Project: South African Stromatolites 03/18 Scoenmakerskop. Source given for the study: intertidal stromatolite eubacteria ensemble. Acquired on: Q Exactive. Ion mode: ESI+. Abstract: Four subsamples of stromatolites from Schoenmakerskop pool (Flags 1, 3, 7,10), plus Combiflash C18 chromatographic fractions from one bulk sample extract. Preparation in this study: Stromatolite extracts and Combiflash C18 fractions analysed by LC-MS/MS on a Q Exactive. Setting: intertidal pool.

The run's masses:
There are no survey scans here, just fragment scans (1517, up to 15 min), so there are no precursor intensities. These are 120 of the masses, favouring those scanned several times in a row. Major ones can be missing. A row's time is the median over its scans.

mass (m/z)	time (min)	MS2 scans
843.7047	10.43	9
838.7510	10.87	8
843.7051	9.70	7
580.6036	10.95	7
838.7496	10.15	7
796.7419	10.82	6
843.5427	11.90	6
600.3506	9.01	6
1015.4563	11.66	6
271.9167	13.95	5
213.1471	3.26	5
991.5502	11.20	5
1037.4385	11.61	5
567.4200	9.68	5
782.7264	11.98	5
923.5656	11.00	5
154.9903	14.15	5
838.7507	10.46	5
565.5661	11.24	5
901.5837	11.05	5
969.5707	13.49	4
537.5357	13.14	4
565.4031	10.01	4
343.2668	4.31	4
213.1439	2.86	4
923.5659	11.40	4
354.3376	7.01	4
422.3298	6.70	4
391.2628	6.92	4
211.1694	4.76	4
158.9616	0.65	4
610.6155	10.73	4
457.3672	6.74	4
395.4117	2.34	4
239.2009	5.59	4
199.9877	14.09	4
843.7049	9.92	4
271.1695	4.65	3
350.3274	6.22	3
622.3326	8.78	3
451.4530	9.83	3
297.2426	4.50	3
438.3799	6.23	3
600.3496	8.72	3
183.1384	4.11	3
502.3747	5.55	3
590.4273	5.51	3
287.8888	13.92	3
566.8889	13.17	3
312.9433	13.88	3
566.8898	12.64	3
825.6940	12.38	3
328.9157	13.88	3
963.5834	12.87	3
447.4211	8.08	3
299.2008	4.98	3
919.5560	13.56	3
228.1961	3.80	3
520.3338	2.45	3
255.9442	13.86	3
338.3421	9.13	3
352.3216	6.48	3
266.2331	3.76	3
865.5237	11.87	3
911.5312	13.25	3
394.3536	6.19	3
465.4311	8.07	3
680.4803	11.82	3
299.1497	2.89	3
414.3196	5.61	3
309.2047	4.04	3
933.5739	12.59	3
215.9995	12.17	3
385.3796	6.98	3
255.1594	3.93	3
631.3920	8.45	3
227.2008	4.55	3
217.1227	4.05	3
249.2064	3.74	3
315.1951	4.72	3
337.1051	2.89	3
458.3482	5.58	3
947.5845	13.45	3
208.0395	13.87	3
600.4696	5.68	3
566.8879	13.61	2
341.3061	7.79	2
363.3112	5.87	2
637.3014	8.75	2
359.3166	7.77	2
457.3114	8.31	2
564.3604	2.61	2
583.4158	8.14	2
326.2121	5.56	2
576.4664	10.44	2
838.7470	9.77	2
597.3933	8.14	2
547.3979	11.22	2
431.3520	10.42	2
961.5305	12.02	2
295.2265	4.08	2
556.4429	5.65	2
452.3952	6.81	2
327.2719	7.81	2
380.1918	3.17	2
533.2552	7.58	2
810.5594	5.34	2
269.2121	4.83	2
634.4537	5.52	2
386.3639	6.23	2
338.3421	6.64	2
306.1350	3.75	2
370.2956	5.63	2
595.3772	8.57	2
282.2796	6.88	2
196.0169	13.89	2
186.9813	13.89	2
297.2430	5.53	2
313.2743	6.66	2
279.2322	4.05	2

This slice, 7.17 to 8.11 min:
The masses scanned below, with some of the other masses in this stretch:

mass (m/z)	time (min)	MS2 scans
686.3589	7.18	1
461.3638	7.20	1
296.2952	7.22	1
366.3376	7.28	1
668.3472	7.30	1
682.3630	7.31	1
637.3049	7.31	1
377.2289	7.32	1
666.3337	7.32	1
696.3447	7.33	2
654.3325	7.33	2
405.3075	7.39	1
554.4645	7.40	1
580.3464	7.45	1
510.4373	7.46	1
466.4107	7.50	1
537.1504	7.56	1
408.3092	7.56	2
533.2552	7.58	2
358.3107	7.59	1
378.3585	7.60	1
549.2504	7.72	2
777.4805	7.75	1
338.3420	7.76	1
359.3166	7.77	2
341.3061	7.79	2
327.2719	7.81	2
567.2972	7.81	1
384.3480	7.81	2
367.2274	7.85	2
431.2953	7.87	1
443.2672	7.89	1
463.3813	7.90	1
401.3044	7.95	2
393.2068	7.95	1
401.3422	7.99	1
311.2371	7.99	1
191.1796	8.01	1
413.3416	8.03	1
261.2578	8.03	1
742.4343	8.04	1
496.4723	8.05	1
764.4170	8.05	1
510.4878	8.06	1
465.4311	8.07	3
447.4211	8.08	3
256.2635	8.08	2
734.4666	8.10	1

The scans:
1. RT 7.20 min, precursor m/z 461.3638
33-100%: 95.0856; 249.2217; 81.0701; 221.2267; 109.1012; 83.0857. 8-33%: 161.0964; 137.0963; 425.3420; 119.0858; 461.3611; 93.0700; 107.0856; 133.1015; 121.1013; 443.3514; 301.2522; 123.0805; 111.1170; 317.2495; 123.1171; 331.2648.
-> The ion is C29H49O4+.
Peak formulas, by exact mass: 461.3611 C29H49O4+ (precursor); 443.3514 C29H47O3+ (H2O lost); 425.3420 C29H45O2+ (2 H2O lost); 331.2648 C22H35O2+ (C7H14O2 lost); 301.2522 C21H33O+ (C8H16O3 lost); 249.2217 C17H29O+; 221.2267 C16H29+; 161.0964 C11H13O+; 137.0963 C9H13O+; 133.1015 C10H13+; 123.1171 C9H15+; 123.0805 C8H11O+; 121.1013 C9H13+; 119.0858 C9H11+; 111.1170 C8H15+; 109.1012 C8H13+; 107.0856 C8H11+; 95.0856 C7H11+; 93.0700 C7H9+; 83.0857 C6H11+; 81.0701 C6H9+

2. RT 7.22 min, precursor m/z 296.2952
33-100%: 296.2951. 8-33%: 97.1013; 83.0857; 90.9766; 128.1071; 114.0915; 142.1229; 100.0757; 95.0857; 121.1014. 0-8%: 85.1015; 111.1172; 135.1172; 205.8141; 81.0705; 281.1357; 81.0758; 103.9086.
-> The ion is C19H38NO+.
Peak formulas, by exact mass: 296.2951 C19H38NO+ (precursor); 142.1229 C8H16NO+ (C11H22 lost); 135.1172 C10H15+; 128.1071 C7H14NO+ (C12H24 lost); 121.1014 C9H13+; 114.0915 C6H12NO+ (C13H26 lost); 111.1172 C8H15+ (C11H23NO lost); 100.0757 C5H10NO+ (C14H28 lost); 97.1013 C7H13+ (C12H25NO lost); 95.0857 C7H11+; 85.1015 C6H13+; 83.0857 C6H11+; 81.0705 C6H9+

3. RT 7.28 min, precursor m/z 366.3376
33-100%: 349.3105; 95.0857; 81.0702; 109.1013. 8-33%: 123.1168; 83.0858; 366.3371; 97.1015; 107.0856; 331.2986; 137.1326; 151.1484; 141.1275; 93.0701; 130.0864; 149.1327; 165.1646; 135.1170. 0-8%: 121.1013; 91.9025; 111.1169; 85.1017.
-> The ion is C23H44NO2+.
Peak formulas, by exact mass: 366.3371 C23H44NO2+ (precursor); 349.3105 C23H41O2+ (NH3 lost); 331.2986 C23H39O+ (H2O + NH3 lost); 165.1646 C12H21+; 151.1484 C11H19+; 149.1327 C11H17+; 141.1275 C9H17O+; 137.1326 C10H17+; 135.1170 C10H15+; 130.0864 C6H12NO2+; 123.1168 C9H15+; 121.1013 C9H13+; 111.1169 C8H15+; 109.1013 C8H13+; 107.0856 C8H11+; 97.1015 C7H13+; 95.0857 C7H11+; 93.0701 C7H9+; 85.1017 C6H13+; 83.0858 C6H11+; 81.0702 C6H9+

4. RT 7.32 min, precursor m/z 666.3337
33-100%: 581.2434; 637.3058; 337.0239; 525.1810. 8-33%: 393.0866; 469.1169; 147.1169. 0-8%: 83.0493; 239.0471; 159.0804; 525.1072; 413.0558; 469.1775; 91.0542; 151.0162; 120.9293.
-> Low-mass fragments fit 147.1169 C11H15+, 83.0493 C5H7O+.

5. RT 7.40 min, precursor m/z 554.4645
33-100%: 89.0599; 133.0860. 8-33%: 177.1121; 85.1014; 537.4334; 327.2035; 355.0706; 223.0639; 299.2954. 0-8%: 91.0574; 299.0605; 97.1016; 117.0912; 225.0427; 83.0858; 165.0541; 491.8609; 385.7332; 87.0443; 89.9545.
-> C29H64NO8+; most likely C29H60O8 as [M+NH4]+. No structure assigned. Class: Organooxygen compounds.
Peak formulas, by exact mass: 299.2954 C19H39O2+; 165.0541 C9H9O3+; 117.0912 C6H13O2+; 97.1016 C7H13+; 85.1014 C6H13+; 83.0858 C6H11+
Chance of each structure for C29H60O8 [M+NH4]+: CCCCCCCCCCCCCCCOCCOCCOCCOCCOCCOCCOCCO: 0.48; other: 0.52

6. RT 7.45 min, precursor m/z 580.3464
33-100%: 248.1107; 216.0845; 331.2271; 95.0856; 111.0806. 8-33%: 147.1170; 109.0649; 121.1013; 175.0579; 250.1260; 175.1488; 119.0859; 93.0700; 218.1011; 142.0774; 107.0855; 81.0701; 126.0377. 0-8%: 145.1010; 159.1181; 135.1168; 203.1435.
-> Low-mass fragments fit 147.1170 C11H15+, 145.1010 C11H13+, 135.1168 C10H15+, 121.1013 C9H13+, 119.0859 C9H11+, 111.0806 C7H11O+, 109.0649 C7H9O+, 107.0855 C8H11+, 95.0856 C7H11+, 93.0700 C7H9+, 81.0701 C6H9+. Formula candidates: C35H50NO4S+, score 0.08.

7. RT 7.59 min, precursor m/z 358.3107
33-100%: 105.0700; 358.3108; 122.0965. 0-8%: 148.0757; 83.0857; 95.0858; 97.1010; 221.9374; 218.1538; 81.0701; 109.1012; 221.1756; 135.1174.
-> C24H40NO+; most likely C24H39NO as [M+H]+. No structure assigned.
Peak formulas, by exact mass: 358.3108 C24H40NO+ (precursor); 148.0757 C9H10NO+; 122.0965 C8H12N+; 105.0700 C8H9+

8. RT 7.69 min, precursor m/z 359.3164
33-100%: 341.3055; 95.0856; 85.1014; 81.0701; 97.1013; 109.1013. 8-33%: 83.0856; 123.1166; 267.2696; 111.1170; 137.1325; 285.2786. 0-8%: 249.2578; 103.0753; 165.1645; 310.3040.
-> [M+H]+ of C21H42O4. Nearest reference: MG 18:0; the fit is partial. Branching and the place of the chain on the backbone are not determined.
Peak formulas, by exact mass: 341.3055 C21H41O3+ (H2O lost); 285.2786 C18H37O2+ (C3H6O2 lost); 267.2696 C18H35O+ (C3H8O3 lost); 249.2578 C18H33+; 165.1645 C12H21+; 137.1325 C10H17+; 123.1166 C9H15+; 111.1170 C8H15+; 109.1013 C8H13+; 103.0753 C5H11O2+; 97.1013 C7H13+; 95.0856 C7H11+; 85.1014 C6H13+; 83.0856 C6H11+; 81.0701 C6H9+

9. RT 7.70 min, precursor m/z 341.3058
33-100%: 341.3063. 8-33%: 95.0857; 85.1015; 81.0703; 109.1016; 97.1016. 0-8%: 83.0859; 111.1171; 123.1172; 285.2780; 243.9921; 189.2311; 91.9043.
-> Comes out with scan 8, and together they fit one molecule, C21H42O4, as [M+H]+ there and [M+H-H2O]+ here. So this ion is probably C21H41O3+.
Peak formulas, by exact mass: 341.3063 C21H41O3+ (precursor); 285.2780 C18H37O2+ (C3H4O lost); 123.1172 C9H15+; 111.1171 C8H15+; 109.1016 C8H13+; 97.1016 C7H13+; 95.0857 C7H11+; 85.1015 C6H13+; 83.0859 C6H11+; 81.0703 C6H9+

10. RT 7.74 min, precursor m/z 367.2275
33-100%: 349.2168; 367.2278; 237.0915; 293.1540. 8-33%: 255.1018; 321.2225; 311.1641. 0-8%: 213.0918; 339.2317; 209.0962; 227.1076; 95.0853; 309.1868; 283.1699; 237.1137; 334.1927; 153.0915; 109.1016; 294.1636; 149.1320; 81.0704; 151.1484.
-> The ion is C24H31O3+.
Peak formulas, by exact mass: 367.2278 C24H31O3+ (precursor); 349.2168 C24H29O2+ (H2O lost); 339.2317 C23H31O2+ (CO lost); 321.2225 C23H29O+ (CH2O2 lost); 311.1641 C20H23O3+ (C4H8 lost); 293.1540 C20H21O2+ (C4H10O lost); 255.1018 C16H15O3+ (C8H16 lost); 237.0915 C16H13O2+ (C8H18O lost); 213.0918 C14H13O2+ (C10H18O lost); 209.0962 C15H13O+ (C9H18O2 lost)

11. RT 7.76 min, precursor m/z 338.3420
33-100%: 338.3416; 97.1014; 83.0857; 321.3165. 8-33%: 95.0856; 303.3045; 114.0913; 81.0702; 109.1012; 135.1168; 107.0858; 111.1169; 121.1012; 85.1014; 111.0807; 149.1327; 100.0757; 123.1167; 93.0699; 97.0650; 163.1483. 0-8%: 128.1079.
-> The ion is C22H44NO+.
Peak formulas, by exact mass: 338.3416 C22H44NO+ (precursor); 321.3165 C22H41O+ (NH3 lost); 303.3045 C22H39+ (H2O + NH3 lost); 163.1483 C12H19+; 149.1327 C11H17+; 135.1168 C10H15+; 128.1079 C7H14NO+; 123.1167 C9H15+; 121.1012 C9H13+; 114.0913 C6H12NO+; 111.1169 C8H15+; 111.0807 C7H11O+; 109.1012 C8H13+; 107.0858 C8H11+; 100.0757 C5H10NO+; 97.1014 C7H13+; 97.0650 C6H9O+; 95.0856 C7H11+; 93.0699 C7H9+; 85.1014 C6H13+; 83.0857 C6H11+; 81.0702 C6H9+

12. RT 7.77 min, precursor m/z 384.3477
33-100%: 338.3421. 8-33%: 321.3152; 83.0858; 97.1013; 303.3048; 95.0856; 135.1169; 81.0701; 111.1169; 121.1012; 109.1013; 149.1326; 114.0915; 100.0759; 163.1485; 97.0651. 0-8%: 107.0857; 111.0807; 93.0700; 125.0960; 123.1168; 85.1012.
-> C23H46NO3+; most likely C23H45NO3 as [M+H]+. No structure assigned.
Peak formulas, by exact mass: 338.3421 C22H44NO+ (CH2O2 lost); 321.3152 C22H41O+ (CH5NO2 lost); 303.3048 C22H39+; 163.1485 C12H19+; 149.1326 C11H17+; 135.1169 C10H15+; 125.0960 C8H13O+; 123.1168 C9H15+; 121.1012 C9H13+; 114.0915 C6H12NO+; 111.1169 C8H15+; 111.0807 C7H11O+; 109.1013 C8H13+; 107.0857 C8H11+; 100.0759 C5H10NO+; 97.1013 C7H13+; 97.0651 C6H9O+; 95.0856 C7H11+; 93.0700 C7H9+; 85.1012 C6H13+; 83.0858 C6H11+; 81.0701 C6H9+
Chance of each structure for C23H45NO3 [M+H]+: 23-amino-23-oxotricosanoic acid, NC(=O)CCCCCCCCCCCCCCCCCCCCCC(=O)O: 0.14; other: 0.86

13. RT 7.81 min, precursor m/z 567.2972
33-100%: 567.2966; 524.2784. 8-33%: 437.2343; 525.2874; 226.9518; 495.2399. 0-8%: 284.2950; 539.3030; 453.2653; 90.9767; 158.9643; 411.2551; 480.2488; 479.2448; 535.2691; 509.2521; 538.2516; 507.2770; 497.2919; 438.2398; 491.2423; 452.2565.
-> C34H39N4O4+; most likely C34H38N4O4 as [M+H]+. No structure assigned.
Peak formulas, by exact mass: 567.2966 C34H39N4O4+ (precursor); 539.3030 C33H39N4O3+ (CO lost); 535.2691 C33H35N4O3+ (CH4O lost); 525.2874 C32H37N4O3+ (C2H2O lost); 507.2770 C32H35N4O2+ (C2H4O2 lost); 497.2919 C31H37N4O2+ (C3H2O2 lost); 495.2399 C30H31N4O3+ (C4H8O lost); 479.2448 C30H31N4O2+ (C4H8O2 lost); 453.2653 C29H33N4O+ (C5H6O3 lost); 437.2343 C28H29N4O+ (C6H10O3 lost)
Chance of each structure for C34H38N4O4 [M+H]+: CCC1c2cc3[nH]c4c(c5nc(cc6[nH]c(cc(n2)C1C)c(C(C)=O)c6C)C(C)C5CCC(=O)OC)CC(=O)c4c3C: 0.23; CCC1c2cc3[nH]c4c(c5nc(cc6[nH]c(cc(n2)C1C)c(C(C)=O)c6C)C(C)C5CCC(=O)CO)CC(=O)c4c3C: 0.10; CCC1c2cc3[nH]c4c(c3C)C(=O)C(C)c4c3nc(cc4[nH]c(cc(n2)C1C)c(C(C)=O)c4C)C(C)C3CCC(=O)O: 0.04; other: 0.63

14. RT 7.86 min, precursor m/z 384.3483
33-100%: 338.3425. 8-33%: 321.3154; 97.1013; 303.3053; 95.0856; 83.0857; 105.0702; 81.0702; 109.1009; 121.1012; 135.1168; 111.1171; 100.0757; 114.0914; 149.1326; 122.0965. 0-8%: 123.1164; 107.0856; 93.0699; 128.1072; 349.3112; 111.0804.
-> C23H46NO3+; most likely C23H45NO3 as [M+H]+. No structure assigned.
Peak formulas, by exact mass: 349.3112 C23H41O2+ (H2O + NH3 lost); 338.3425 C22H44NO+ (CH2O2 lost); 321.3154 C22H41O+ (CH5NO2 lost); 303.3053 C22H39+; 149.1326 C11H17+; 135.1168 C10H15+; 128.1072 C7H14NO+; 123.1164 C9H15+; 122.0965 C8H12N+; 121.1012 C9H13+; 114.0914 C6H12NO+; 111.1171 C8H15+; 111.0804 C7H11O+; 109.1009 C8H13+; 107.0856 C8H11+; 105.0702 C8H9+; 100.0757 C5H10NO+; 97.1013 C7H13+; 95.0856 C7H11+; 93.0699 C7H9+; 83.0857 C6H11+; 81.0702 C6H9+
Chance of each structure for C23H45NO3 [M+H]+: 23-amino-23-oxotricosanoic acid, NC(=O)CCCCCCCCCCCCCCCCCCCCCC(=O)O: 0.14; other: 0.86

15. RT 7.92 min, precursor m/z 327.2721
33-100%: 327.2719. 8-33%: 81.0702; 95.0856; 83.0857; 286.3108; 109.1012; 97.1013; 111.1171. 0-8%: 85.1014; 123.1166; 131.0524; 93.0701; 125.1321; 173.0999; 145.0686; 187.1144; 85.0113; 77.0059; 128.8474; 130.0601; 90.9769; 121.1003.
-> Low-mass fragments fit 125.1321 C9H17+, 123.1166 C9H15+, 111.1171 C8H15+, 109.1012 C8H13+, 97.1013 C7H13+, 95.0856 C7H11+, 93.0701 C7H9+, 85.1014 C6H13+, 83.0857 C6H11+, 81.0702 C6H9+.

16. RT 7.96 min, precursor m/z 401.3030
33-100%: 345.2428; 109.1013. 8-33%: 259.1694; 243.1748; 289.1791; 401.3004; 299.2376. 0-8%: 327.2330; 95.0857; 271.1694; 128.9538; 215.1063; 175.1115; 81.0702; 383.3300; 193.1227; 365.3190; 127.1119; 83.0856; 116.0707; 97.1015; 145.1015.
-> C26H41O3+; most likely C26H40O3 as [M+H]+. No structure assigned.
Peak formulas, by exact mass: 345.2428 C22H33O3+ (C4H8 lost); 327.2330 C22H31O2+ (C4H10O lost); 299.2376 C21H31O+ (C5H10O2 lost); 289.1791 C18H25O3+ (C8H16 lost); 271.1694 C18H23O2+ (C8H18O lost); 259.1694 C17H23O2+ (C9H18O lost); 243.1748 C17H23O+ (C9H18O2 lost); 215.1063 C14H15O2+ (C12H26O lost); 175.1115 C12H15O+; 109.1013 C8H13+; 95.0857 C7H11+

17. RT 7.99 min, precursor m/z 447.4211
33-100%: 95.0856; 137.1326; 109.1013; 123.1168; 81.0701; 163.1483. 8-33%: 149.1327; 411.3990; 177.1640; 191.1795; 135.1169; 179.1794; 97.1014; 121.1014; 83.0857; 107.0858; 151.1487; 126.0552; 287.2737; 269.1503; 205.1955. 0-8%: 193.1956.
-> C30H55O2+; most likely C30H54O2 as [M+H]+. No structure assigned.
Peak formulas, by exact mass: 411.3990 C30H51+ (2 H2O lost); 287.2737 C21H35+ (C9H20O2 lost); 205.1955 C15H25+; 193.1956 C14H25+; 191.1795 C14H23+; 179.1794 C13H23+; 177.1640 C13H21+; 163.1483 C12H19+; 151.1487 C11H19+; 149.1327 C11H17+; 137.1326 C10H17+; 135.1169 C10H15+; 123.1168 C9H15+; 121.1014 C9H13+; 109.1013 C8H13+; 107.0858 C8H11+; 97.1014 C7H13+; 95.0856 C7H11+; 83.0857 C6H11+; 81.0701 C6H9+
Chance of each structure for C30H54O2 [M+H]+: CC(=CCCC1C(C)(O)CCC2C(C)(C)CCCC21C)CCC1C(C)(C)CCCC1(C)O: 0.11; CC1(C)CCCC2(C)C1CCC(C)(O)C2CCC1C(C)(O)CCC2C(C)(C)CCCC21C: 0.05; other: 0.84

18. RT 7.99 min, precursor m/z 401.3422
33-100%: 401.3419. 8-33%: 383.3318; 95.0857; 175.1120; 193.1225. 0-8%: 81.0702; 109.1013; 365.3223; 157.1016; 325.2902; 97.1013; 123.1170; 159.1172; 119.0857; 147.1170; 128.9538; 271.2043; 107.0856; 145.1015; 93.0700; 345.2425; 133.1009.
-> The ion is C27H45O2+.
Peak formulas, by exact mass: 401.3419 C27H45O2+ (precursor); 383.3318 C27H43O+ (H2O lost); 365.3223 C27H41+ (2 H2O lost); 325.2902 C24H37+ (C3H8O2 lost); 193.1225 C12H17O2+; 175.1120 C12H15O+; 159.1172 C12H15+; 157.1016 C12H13+; 147.1170 C11H15+; 145.1015 C11H13+; 133.1009 C10H13+; 123.1170 C9H15+; 119.0857 C9H11+; 109.1013 C8H13+; 107.0856 C8H11+; 97.1013 C7H13+; 95.0857 C7H11+; 93.0700 C7H9+; 81.0702 C6H9+

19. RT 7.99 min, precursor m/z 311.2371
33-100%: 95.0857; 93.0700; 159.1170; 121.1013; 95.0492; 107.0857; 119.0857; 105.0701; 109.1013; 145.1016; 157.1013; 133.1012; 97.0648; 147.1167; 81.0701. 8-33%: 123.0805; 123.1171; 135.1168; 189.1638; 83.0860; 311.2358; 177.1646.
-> The ion is C22H31O+.
Peak formulas, by exact mass: 311.2358 C22H31O+ (precursor); 189.1638 C14H21+ (C8H10O lost); 177.1646 C13H21+ (C9H10O lost); 159.1170 C12H15+ (C10H16O lost); 157.1013 C12H13+ (C10H18O lost); 147.1167 C11H15+ (C11H16O lost); 145.1016 C11H13+ (C11H18O lost); 135.1168 C10H15+ (C12H16O lost); 133.1012 C10H13+ (C12H18O lost); 123.1171 C9H15+ (C13H16O lost); 123.0805 C8H11O+ (C14H20 lost); 121.1013 C9H13+ (C13H18O lost); 119.0857 C9H11+ (C13H20O lost); 109.1013 C8H13+; 107.0857 C8H11+; 105.0701 C8H9+; 97.0648 C6H9O+; 95.0857 C7H11+; 95.0492 C6H7O+; 93.0700 C7H9+; 83.0860 C6H11+; 81.0701 C6H9+

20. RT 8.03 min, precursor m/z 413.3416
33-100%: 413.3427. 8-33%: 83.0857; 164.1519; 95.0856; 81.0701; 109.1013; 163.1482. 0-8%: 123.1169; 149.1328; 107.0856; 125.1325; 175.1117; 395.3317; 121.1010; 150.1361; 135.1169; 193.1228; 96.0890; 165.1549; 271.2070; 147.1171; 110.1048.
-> C28H45O2+; most likely C28H44O2 as [M+H]+. No structure assigned.
Peak formulas, by exact mass: 413.3427 C28H45O2+ (precursor); 395.3317 C28H43O+ (H2O lost); 271.2070 C19H27O+ (C9H18O lost); 193.1228 C12H17O2+; 175.1117 C12H15O+; 163.1482 C12H19+; 149.1328 C11H17+; 147.1171 C11H15+; 135.1169 C10H15+; 125.1325 C9H17+; 123.1169 C9H15+; 121.1010 C9H13+; 109.1013 C8H13+; 107.0856 C8H11+; 95.0856 C7H11+; 83.0857 C6H11+; 81.0701 C6H9+
Chance of each structure for C28H44O2 [M+H]+: 1alpha-hydroxyvitamin D2, C=C1C(=CC=C2CCCC3(C)C2CCC3C(C)C=CC(C)C(C)C)CC(O)CC1O: 0.41; 7-hydroxyergosterol, CC(C)C(C)C=CC(C)C1CCC2C3=C(O)C=C4CC(O)CCC4(C)C3CCC21C: 0.17; Parguesterol A, C=C(CCC(C)C1CCC2C3C(C=O)=C4CC(O)CCC4(C)C3CCC12C)C(C)C: 0.04; other: 0.38

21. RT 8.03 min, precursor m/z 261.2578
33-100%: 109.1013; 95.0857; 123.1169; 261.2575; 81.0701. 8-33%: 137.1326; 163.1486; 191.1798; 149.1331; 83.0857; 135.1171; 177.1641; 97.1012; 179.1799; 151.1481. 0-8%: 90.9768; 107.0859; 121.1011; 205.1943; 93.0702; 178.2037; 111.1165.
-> The ion is C19H33+.
Peak formulas, by exact mass: 261.2575 C19H33+ (precursor); 191.1798 C14H23+ (C5H10 lost); 179.1799 C13H23+ (C6H10 lost); 177.1641 C13H21+ (C6H12 lost); 163.1486 C12H19+ (C7H14 lost); 151.1481 C11H19+ (C8H14 lost); 149.1331 C11H17+ (C8H16 lost); 137.1326 C10H17+ (C9H16 lost); 135.1171 C10H15+ (C9H18 lost); 123.1169 C9H15+ (C10H18 lost); 121.1011 C9H13+ (C10H20 lost); 109.1013 C8H13+ (C11H20 lost); 107.0859 C8H11+ (C11H22 lost); 97.1012 C7H13+ (C12H20 lost); 95.0857 C7H11+ (C12H22 lost); 93.0702 C7H9+ (C12H24 lost); 83.0857 C6H11+ (C13H22 lost); 81.0701 C6H9+ (C13H24 lost)

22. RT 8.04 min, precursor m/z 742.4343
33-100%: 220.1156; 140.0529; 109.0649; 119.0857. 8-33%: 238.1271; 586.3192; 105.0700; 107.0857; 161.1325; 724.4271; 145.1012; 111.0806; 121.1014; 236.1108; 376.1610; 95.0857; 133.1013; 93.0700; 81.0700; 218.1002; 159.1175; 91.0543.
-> Low-mass fragments fit 161.1325 C12H17+, 159.1175 C12H15+, 145.1012 C11H13+, 133.1013 C10H13+, 121.1014 C9H13+, 119.0857 C9H11+, 111.0806 C7H11O+, 109.0649 C7H9O+, 107.0857 C8H11+, 105.0700 C8H9+, 95.0857 C7H11+, 93.0700 C7H9+, 91.0543 C7H7+, 81.0700 C6H9+. Formula candidates: C42H64NO8S+, score 0.41.

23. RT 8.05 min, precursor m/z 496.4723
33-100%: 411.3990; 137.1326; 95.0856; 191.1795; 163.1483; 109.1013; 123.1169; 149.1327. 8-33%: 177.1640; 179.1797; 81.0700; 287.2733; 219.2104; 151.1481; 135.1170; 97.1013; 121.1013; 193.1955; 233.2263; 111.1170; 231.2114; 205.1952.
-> Ion formula probably C31H62NO3+.
Peak formulas, by exact mass: 411.3990 C30H51+; 233.2263 C17H29+; 231.2114 C17H27+; 219.2104 C16H27+; 205.1952 C15H25+; 193.1955 C14H25+; 191.1795 C14H23+; 179.1797 C13H23+; 177.1640 C13H21+; 163.1483 C12H19+; 151.1481 C11H19+; 149.1327 C11H17+; 137.1326 C10H17+; 135.1170 C10H15+; 123.1169 C9H15+; 121.1013 C9H13+; 111.1170 C8H15+; 109.1013 C8H13+; 97.1013 C7H13+; 95.0856 C7H11+; 81.0700 C6H9+

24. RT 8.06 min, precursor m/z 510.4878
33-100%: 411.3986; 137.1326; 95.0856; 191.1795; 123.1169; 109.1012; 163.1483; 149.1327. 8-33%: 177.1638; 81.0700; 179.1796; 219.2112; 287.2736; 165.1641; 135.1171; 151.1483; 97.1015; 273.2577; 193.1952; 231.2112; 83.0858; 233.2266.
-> Formula candidates: C32H64NO3+, score 0.87. If C32H64NO3+: fragments: 411.3986 C30H51+, 273.2577 C20H33+, 233.2266 C17H29+, 231.2112 C17H27+, 219.2112 C16H27+, 193.1952 C14H25+, 191.1795 C14H23+, 179.1796 C13H23+, 177.1638 C13H21+, 165.1641 C12H21+, 163.1483 C12H19+, 151.1483 C11H19+, 149.1327 C11H17+, 137.1326 C10H17+, 135.1171 C10H15+, 123.1169 C9H15+, 109.1012 C8H13+, 97.1015 C7H13+, 95.0856 C7H11+, 83.0858 C6H11+, 81.0700 C6H9+.

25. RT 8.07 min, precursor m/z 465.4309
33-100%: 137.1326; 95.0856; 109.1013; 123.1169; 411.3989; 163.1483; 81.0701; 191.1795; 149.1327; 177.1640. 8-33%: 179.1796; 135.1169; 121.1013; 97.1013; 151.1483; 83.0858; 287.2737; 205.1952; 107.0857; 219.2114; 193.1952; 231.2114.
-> Ion formula probably C30H57O3+.
Peak formulas, by exact mass: 411.3989 C30H51+ (3 H2O lost); 231.2114 C17H27+; 219.2114 C16H27+; 205.1952 C15H25+; 193.1952 C14H25+; 191.1795 C14H23+; 179.1796 C13H23+; 177.1640 C13H21+; 163.1483 C12H19+; 151.1483 C11H19+; 149.1327 C11H17+; 137.1326 C10H17+; 135.1169 C10H15+; 123.1169 C9H15+; 121.1013 C9H13+; 109.1013 C8H13+; 107.0857 C8H11+; 97.1013 C7H13+; 95.0856 C7H11+; 83.0858 C6H11+; 81.0701 C6H9+

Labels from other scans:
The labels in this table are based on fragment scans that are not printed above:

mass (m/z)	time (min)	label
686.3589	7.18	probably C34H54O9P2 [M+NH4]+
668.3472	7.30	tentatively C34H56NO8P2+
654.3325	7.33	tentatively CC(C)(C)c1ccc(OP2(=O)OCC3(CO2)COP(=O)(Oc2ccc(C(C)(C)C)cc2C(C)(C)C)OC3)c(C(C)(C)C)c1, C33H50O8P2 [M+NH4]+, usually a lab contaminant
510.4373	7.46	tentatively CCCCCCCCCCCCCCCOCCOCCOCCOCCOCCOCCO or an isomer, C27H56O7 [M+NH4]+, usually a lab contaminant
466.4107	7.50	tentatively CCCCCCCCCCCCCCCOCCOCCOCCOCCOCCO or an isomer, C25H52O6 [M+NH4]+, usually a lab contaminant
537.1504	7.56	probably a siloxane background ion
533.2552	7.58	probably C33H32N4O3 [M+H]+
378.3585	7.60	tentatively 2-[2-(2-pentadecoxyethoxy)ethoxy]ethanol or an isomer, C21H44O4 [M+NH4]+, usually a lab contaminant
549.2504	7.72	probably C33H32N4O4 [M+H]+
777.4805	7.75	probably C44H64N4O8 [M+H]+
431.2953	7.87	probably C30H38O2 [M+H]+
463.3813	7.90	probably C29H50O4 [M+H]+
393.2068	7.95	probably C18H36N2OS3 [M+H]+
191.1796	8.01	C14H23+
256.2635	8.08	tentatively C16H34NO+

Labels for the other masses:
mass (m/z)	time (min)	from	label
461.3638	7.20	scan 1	C29H49O4+
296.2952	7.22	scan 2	C19H38NO+
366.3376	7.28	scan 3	C23H44NO2+
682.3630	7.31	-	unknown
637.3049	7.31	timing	probably [M+H]+ of the molecule that gives 654.3325 (C33H50O8P2), usually a lab contaminant
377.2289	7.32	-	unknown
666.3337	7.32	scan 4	unknown
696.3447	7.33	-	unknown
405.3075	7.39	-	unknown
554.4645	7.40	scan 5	probably C29H60O8 [M+NH4]+
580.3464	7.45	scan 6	unknown
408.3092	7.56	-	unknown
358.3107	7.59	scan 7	probably C24H39NO [M+H]+
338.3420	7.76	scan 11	C22H44NO+
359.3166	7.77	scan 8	tentatively MG 18:0 or an isomer, C21H42O4 [M+H]+
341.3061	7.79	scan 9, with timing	probably [M+H-H2O]+ of the molecule that gives 359.3166 (tentatively MG 18:0 or an isomer)
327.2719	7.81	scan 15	unknown
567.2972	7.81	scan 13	probably C34H38N4O4 [M+H]+
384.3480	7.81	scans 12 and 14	probably C23H45NO3 [M+H]+
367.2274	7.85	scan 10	C24H31O3+
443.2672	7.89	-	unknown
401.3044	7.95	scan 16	probably C26H40O3 [M+H]+
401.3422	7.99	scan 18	C27H45O2+
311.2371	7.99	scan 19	C22H31O+
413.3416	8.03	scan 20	probably C28H44O2 [M+H]+
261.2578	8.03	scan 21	C19H33+
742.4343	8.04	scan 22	unknown
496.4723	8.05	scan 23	tentatively C31H62NO3+
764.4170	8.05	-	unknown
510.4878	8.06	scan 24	unknown
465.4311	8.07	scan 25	tentatively C30H57O3+
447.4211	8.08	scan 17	probably C30H54O2 [M+H]+
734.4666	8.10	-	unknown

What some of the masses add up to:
- At 7.33 min, 2 masses probably come from one molecule, tentatively CC(C)(C)c1ccc(OP2(=O)OCC3(CO2)COP(=O)(Oc2ccc(C(C)(C)C)cc2C(C)(C)C)OC3)c(C(C)(C)C)c1 (C33H50O8P2), usually a lab contaminant: 654.3325 [M+NH4]+ and 637.3049 [M+H]+.
- At 7.77 min, 2 masses probably come from one molecule, tentatively MG 18:0 or an isomer (C21H42O4): 359.3166 [M+H]+ and 341.3061 [M+H-H2O]+.